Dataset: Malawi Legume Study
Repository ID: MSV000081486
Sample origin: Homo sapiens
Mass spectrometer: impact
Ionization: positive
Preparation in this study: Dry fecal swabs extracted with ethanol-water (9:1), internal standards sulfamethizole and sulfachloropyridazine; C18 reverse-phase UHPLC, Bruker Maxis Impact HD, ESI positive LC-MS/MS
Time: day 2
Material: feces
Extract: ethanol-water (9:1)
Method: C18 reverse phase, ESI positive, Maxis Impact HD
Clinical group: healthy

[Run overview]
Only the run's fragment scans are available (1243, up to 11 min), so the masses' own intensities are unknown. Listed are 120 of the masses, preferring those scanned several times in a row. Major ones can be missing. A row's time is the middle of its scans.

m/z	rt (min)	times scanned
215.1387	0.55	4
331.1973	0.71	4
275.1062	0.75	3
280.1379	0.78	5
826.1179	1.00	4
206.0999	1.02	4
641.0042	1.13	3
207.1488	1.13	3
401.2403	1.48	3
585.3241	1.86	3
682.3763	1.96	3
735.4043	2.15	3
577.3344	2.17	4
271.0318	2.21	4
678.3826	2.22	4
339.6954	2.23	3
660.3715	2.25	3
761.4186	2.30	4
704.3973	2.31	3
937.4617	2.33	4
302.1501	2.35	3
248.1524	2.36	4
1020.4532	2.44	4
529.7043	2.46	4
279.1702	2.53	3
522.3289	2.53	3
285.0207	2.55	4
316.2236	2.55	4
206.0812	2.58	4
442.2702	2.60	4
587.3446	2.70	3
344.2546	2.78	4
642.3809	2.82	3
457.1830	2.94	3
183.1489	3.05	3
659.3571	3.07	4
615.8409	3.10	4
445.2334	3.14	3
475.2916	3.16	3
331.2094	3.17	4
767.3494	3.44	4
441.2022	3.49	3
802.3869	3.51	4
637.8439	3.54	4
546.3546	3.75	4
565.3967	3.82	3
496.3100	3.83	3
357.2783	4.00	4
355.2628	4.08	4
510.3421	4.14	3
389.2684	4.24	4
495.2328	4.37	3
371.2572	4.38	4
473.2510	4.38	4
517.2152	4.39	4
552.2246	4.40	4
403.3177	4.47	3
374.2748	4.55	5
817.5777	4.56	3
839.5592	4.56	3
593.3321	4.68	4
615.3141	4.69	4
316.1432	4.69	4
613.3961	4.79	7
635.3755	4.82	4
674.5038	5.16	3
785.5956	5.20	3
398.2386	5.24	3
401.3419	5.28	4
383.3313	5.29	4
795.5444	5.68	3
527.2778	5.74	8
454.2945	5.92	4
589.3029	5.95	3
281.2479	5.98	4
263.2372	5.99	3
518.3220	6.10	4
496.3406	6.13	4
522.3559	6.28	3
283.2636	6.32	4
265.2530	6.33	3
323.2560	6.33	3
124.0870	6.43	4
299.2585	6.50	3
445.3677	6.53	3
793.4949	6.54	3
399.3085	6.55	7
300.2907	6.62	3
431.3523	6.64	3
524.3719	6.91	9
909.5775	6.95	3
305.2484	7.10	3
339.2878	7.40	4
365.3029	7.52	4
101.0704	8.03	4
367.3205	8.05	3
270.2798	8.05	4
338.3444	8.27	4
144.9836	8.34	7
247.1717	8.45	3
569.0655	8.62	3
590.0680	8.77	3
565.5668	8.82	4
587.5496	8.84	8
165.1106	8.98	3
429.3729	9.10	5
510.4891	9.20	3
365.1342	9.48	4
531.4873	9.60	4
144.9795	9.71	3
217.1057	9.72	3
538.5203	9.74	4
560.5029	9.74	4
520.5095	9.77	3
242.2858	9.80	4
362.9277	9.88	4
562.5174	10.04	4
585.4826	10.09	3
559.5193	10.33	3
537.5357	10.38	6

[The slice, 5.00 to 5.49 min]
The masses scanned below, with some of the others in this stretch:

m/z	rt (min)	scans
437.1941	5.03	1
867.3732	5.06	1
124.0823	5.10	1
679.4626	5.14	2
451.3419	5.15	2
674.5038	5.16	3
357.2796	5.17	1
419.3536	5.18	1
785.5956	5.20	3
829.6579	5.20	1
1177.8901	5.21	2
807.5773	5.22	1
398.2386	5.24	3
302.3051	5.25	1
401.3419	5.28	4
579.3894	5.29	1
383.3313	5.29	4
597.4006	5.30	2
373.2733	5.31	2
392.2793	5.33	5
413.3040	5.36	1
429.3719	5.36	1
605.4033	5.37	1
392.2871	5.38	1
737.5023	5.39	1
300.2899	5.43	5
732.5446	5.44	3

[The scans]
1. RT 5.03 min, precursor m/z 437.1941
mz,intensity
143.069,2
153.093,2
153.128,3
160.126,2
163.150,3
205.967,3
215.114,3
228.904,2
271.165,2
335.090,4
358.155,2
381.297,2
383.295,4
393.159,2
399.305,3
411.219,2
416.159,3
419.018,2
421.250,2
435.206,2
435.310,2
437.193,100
Ion formula probably C24H30NaO6+.

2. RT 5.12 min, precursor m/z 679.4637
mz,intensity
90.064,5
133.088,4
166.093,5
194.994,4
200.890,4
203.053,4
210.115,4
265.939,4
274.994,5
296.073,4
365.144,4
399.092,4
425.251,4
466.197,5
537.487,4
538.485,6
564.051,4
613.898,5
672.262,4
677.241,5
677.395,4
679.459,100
Ion formula probably C33H68NaO12+. Another ion of the same compound would help confirm this.

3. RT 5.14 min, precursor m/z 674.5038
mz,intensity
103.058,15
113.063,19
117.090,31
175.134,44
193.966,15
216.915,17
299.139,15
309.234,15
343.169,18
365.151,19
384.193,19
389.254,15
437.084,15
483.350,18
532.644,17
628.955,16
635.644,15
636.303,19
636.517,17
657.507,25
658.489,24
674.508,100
Ion formula probably C33H72NO12+. A better scan would help confirm this.

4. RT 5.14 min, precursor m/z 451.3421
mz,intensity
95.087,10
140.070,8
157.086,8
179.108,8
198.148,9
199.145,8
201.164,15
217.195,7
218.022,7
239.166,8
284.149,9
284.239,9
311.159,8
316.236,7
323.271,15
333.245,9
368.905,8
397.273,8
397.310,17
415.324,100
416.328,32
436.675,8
Ion formula probably C27H47O5+.

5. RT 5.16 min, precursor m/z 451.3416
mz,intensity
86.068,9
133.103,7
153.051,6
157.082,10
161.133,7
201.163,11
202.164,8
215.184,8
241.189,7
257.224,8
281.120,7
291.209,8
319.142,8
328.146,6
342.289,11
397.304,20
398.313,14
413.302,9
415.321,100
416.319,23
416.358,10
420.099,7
Ion formula probably C27H47O5+.
Fragment ions: 415.321 C27H43O3+ (loss of 2 H2O); 342.289 C24H38O+•; 201.163 C15H21+; 161.133 C12H17+

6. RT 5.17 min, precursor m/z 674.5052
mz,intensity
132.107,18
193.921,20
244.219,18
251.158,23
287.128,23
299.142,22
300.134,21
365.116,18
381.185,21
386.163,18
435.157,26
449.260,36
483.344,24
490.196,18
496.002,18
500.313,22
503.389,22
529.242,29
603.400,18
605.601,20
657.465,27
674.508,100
Ion formula probably C33H72NO12+. A better scan would help confirm this.

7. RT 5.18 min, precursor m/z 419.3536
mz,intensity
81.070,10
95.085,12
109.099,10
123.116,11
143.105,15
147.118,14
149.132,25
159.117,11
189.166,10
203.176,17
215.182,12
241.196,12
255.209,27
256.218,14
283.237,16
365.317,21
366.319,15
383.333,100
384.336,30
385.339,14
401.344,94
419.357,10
Ion formula C27H47O3+; adduct and structure open.

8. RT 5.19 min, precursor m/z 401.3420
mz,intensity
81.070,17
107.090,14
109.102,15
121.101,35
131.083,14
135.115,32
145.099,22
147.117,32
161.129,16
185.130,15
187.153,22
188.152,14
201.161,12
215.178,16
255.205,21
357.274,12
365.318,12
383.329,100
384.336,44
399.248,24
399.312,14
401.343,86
Ion formula C27H45O2+; adduct and structure open.

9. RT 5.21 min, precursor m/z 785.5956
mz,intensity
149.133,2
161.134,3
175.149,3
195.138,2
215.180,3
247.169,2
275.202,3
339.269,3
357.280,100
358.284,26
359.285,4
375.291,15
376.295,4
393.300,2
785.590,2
Ion formula C48H81O8+; adduct and structure open. A better scan would help confirm this.

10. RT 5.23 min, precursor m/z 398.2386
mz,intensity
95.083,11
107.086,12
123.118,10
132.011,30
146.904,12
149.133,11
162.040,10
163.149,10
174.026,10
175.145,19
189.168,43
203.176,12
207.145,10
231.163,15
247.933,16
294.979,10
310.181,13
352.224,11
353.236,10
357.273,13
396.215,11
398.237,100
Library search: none. Formula: undetermined. Low-mass fragments fit 163.149 C12H19+, 149.133 C11H17+, 107.086 C8H11+.

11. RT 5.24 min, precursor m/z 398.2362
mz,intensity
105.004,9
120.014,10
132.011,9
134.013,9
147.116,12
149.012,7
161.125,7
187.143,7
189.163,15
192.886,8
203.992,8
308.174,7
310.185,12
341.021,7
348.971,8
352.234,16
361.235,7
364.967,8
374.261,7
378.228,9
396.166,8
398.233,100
Ion formula probably C21H36NO4S+. A better scan would help confirm this.

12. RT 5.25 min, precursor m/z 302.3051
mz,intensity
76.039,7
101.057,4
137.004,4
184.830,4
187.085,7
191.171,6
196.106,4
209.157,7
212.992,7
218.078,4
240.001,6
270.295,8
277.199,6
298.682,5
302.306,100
Ion formula probably C18H40NO2+.

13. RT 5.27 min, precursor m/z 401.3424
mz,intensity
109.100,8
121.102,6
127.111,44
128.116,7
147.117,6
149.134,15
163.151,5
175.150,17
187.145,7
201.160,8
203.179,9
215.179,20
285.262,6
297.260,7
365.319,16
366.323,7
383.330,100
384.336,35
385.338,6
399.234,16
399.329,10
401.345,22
Tentatively 24-oxocholesterol (LMST01010133), CC(C)C(=O)CCC(C)C1CCC2C3CC=C4CC(O)CCC4(C)C3CCC12C or a related isomer (C27H44O2, [M+H]+).
Fragment ions: 401.345 C27H45O2+ precursor; 383.330 C27H43O+ (loss of H2O); 365.319 C27H41+ (loss of 2 H2O); 215.179 C16H23+; 203.179 C15H23+; 147.117 C11H15+; 127.111 C8H15O+; 109.100 C8H13+
Ranked candidates for C27H44O2 [M+H]+: 24-oxocholesterol (LMST01010133), CC(C)C(=O)CCC(C)C1CCC2C3CC=C4CC(O)CCC4(C)C3CCC12C, p=26%; not listed, p=74%

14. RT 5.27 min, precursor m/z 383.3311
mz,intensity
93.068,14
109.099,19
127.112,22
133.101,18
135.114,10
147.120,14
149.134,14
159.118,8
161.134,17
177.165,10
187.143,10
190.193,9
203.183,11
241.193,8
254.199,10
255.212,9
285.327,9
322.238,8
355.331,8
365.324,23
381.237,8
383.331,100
Comes out with scan 13, and the two masses fit one molecule, C27H44O2, as [M+H]+ there and [M+H-H2O]+ here. The ion is then C27H43O+.

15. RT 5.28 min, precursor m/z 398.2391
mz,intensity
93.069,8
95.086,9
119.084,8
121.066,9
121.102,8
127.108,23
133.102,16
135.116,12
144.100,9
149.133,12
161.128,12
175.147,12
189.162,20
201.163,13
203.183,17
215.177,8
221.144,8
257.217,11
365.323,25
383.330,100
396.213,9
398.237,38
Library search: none. Formula: undetermined. Low-mass fragments fit 149.133 C11H17+, 135.116 C10H15+, 133.102 C10H13+, 93.069 C7H9+.

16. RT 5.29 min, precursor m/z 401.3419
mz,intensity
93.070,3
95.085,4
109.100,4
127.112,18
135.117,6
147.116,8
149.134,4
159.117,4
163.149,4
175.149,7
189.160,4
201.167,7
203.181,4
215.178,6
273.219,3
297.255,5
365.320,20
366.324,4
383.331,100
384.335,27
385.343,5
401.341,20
Tentatively 24-oxocholesterol (LMST01010133), CC(C)C(=O)CCC(C)C1CCC2C3CC=C4CC(O)CCC4(C)C3CCC12C or a related isomer (C27H44O2, [M+H]+).
Fragment ions: 401.341 C27H45O2+ precursor; 383.331 C27H43O+ (loss of H2O); 365.320 C27H41+ (loss of 2 H2O); 297.255 C22H33+; 215.178 C16H23+; 175.149 C13H19+; 147.116 C11H15+; 135.117 C10H15+; 127.112 C8H15O+
Ranked candidates for C27H44O2 [M+H]+: 24-oxocholesterol (LMST01010133), CC(C)C(=O)CCC(C)C1CCC2C3CC=C4CC(O)CCC4(C)C3CCC12C, p=27%; not listed, p=73%

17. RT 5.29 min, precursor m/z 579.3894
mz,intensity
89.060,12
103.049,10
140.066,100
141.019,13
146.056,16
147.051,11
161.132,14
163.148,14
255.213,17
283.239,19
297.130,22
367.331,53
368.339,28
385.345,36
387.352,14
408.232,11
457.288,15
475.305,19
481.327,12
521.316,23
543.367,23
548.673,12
Ion formula probably C33H55O8+. Another ion of the same compound would help confirm this. Some main peaks are unassigned, so the spectrum may be mixed.

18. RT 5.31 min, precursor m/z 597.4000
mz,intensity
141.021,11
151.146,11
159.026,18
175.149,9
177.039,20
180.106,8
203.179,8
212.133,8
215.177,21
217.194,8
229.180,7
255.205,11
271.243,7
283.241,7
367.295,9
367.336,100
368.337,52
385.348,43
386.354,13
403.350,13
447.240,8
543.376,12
Ion formula probably C33H57O9+. A better scan would help confirm this.
Fragment ions: 385.348 C27H45O+; 367.336 C27H43+; 283.241 C21H31+; 229.180 C13H25O3+; 217.194 C16H25+; 203.179 C15H23+; 177.039 C6H9O6+

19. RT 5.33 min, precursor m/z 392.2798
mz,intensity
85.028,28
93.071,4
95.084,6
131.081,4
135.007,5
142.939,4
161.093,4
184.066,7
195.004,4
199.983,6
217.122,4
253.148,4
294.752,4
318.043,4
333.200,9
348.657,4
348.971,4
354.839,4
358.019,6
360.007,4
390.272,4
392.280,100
Ion formula probably C23H38NO4+.

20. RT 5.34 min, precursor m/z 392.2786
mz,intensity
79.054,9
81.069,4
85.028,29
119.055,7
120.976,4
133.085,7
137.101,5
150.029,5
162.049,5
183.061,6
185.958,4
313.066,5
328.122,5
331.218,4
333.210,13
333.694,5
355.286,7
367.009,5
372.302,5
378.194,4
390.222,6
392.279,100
Ion formula probably C23H38NO4+.

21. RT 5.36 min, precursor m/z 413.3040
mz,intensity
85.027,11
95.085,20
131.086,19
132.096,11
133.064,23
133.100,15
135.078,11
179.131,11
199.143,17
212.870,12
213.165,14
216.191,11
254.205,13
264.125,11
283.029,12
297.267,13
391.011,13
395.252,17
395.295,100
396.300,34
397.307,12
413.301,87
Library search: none. Candidate ion formulas, none certain: C27H41O3+ 0.94. Under C27H41O3+: peaks explained: 395.295 C27H39O2+, 213.165 C16H21+, 133.100 C10H13+, 133.064 C9H9O+, 131.086 C10H11+, 95.085 C7H11+.

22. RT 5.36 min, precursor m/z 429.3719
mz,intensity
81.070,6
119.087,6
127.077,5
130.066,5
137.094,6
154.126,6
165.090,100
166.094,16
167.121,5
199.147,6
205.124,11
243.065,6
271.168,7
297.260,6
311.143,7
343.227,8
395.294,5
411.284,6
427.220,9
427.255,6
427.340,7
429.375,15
Ion formula probably C29H49O2+.
Fragment ions: 429.375 C29H49O2+ precursor; 199.147 C15H19+; 165.090 C10H13O2+; 81.070 C6H9+

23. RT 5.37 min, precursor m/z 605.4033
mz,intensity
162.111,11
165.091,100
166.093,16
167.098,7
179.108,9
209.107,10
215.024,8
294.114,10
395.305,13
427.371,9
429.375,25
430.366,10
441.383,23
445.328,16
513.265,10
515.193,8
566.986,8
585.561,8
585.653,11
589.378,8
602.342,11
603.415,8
Ion formula probably C35H57O8+. A better scan would help confirm this.
Fragment ions: 445.328 C28H45O4+; 165.091 C10H13O2+

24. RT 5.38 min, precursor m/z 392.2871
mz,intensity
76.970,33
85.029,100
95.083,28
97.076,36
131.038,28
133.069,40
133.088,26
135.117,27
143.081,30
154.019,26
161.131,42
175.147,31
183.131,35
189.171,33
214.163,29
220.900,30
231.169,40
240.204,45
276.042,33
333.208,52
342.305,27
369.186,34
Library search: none. Formula: undetermined. Low-mass fragments fit 143.081 C6H11N2O2+, 135.117 C10H15+, 97.076 C5H9N2+, 85.029 C4H5O2+.

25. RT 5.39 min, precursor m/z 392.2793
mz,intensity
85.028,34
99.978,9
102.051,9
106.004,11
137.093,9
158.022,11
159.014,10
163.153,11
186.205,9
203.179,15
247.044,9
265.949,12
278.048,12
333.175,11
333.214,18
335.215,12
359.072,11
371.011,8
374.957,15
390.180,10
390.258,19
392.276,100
Ion formula probably C23H38NO4+.

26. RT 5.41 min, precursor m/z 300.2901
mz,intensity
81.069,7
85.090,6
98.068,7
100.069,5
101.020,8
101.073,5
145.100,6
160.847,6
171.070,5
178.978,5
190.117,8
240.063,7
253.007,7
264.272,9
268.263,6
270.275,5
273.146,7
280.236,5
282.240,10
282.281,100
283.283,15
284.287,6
Ion formula C18H38NO2+; adduct and structure open.

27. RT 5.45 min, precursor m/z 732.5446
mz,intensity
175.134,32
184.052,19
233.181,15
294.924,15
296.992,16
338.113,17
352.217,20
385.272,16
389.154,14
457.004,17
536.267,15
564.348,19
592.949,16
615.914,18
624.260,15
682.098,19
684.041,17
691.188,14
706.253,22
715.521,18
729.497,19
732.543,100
Ion formula probably C36H78NO13+. A better scan would help confirm this.

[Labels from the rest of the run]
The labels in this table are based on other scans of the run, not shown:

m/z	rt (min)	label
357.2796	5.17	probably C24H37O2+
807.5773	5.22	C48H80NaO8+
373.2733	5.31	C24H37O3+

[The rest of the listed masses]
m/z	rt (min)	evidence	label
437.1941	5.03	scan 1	tentatively C24H30NaO6+
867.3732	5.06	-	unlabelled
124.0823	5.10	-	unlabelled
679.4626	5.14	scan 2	tentatively C33H68NaO12+
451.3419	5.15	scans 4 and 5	tentatively C27H47O5+
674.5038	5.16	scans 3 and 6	tentatively C33H72NO12+
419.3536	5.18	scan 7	probably C27H47O3+
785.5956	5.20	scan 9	probably C48H81O8+
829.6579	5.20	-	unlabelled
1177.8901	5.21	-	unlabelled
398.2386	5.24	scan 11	tentatively C21H36NO4S+
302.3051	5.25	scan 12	tentatively C18H40NO2+
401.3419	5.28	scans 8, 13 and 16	tentatively 24-oxocholesterol (LMST01010133) or an isomer, C27H44O2 [M+H]+
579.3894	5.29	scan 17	tentatively C33H55O8+ (the spectrum may be mixed)
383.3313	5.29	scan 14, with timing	probably [M+H-H2O]+ of the molecule that gives 401.3419 (tentatively 24-oxocholesterol (LMST01010133) or an isomer)
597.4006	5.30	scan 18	tentatively C33H57O9+
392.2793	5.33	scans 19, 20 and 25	tentatively C23H38NO4+
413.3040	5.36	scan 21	unlabelled
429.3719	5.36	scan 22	tentatively C29H49O2+
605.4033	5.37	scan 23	tentatively C35H57O8+
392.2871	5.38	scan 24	unlabelled
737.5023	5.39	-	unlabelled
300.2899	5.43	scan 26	probably C18H38NO2+
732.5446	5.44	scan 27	tentatively C36H78NO13+

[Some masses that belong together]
- At 5.28 min, 2 masses probably come from one molecule, tentatively 24-oxocholesterol (LMST01010133) or an isomer (C27H44O2): 401.3419 [M+H]+ and 383.3313 [M+H-H2O]+.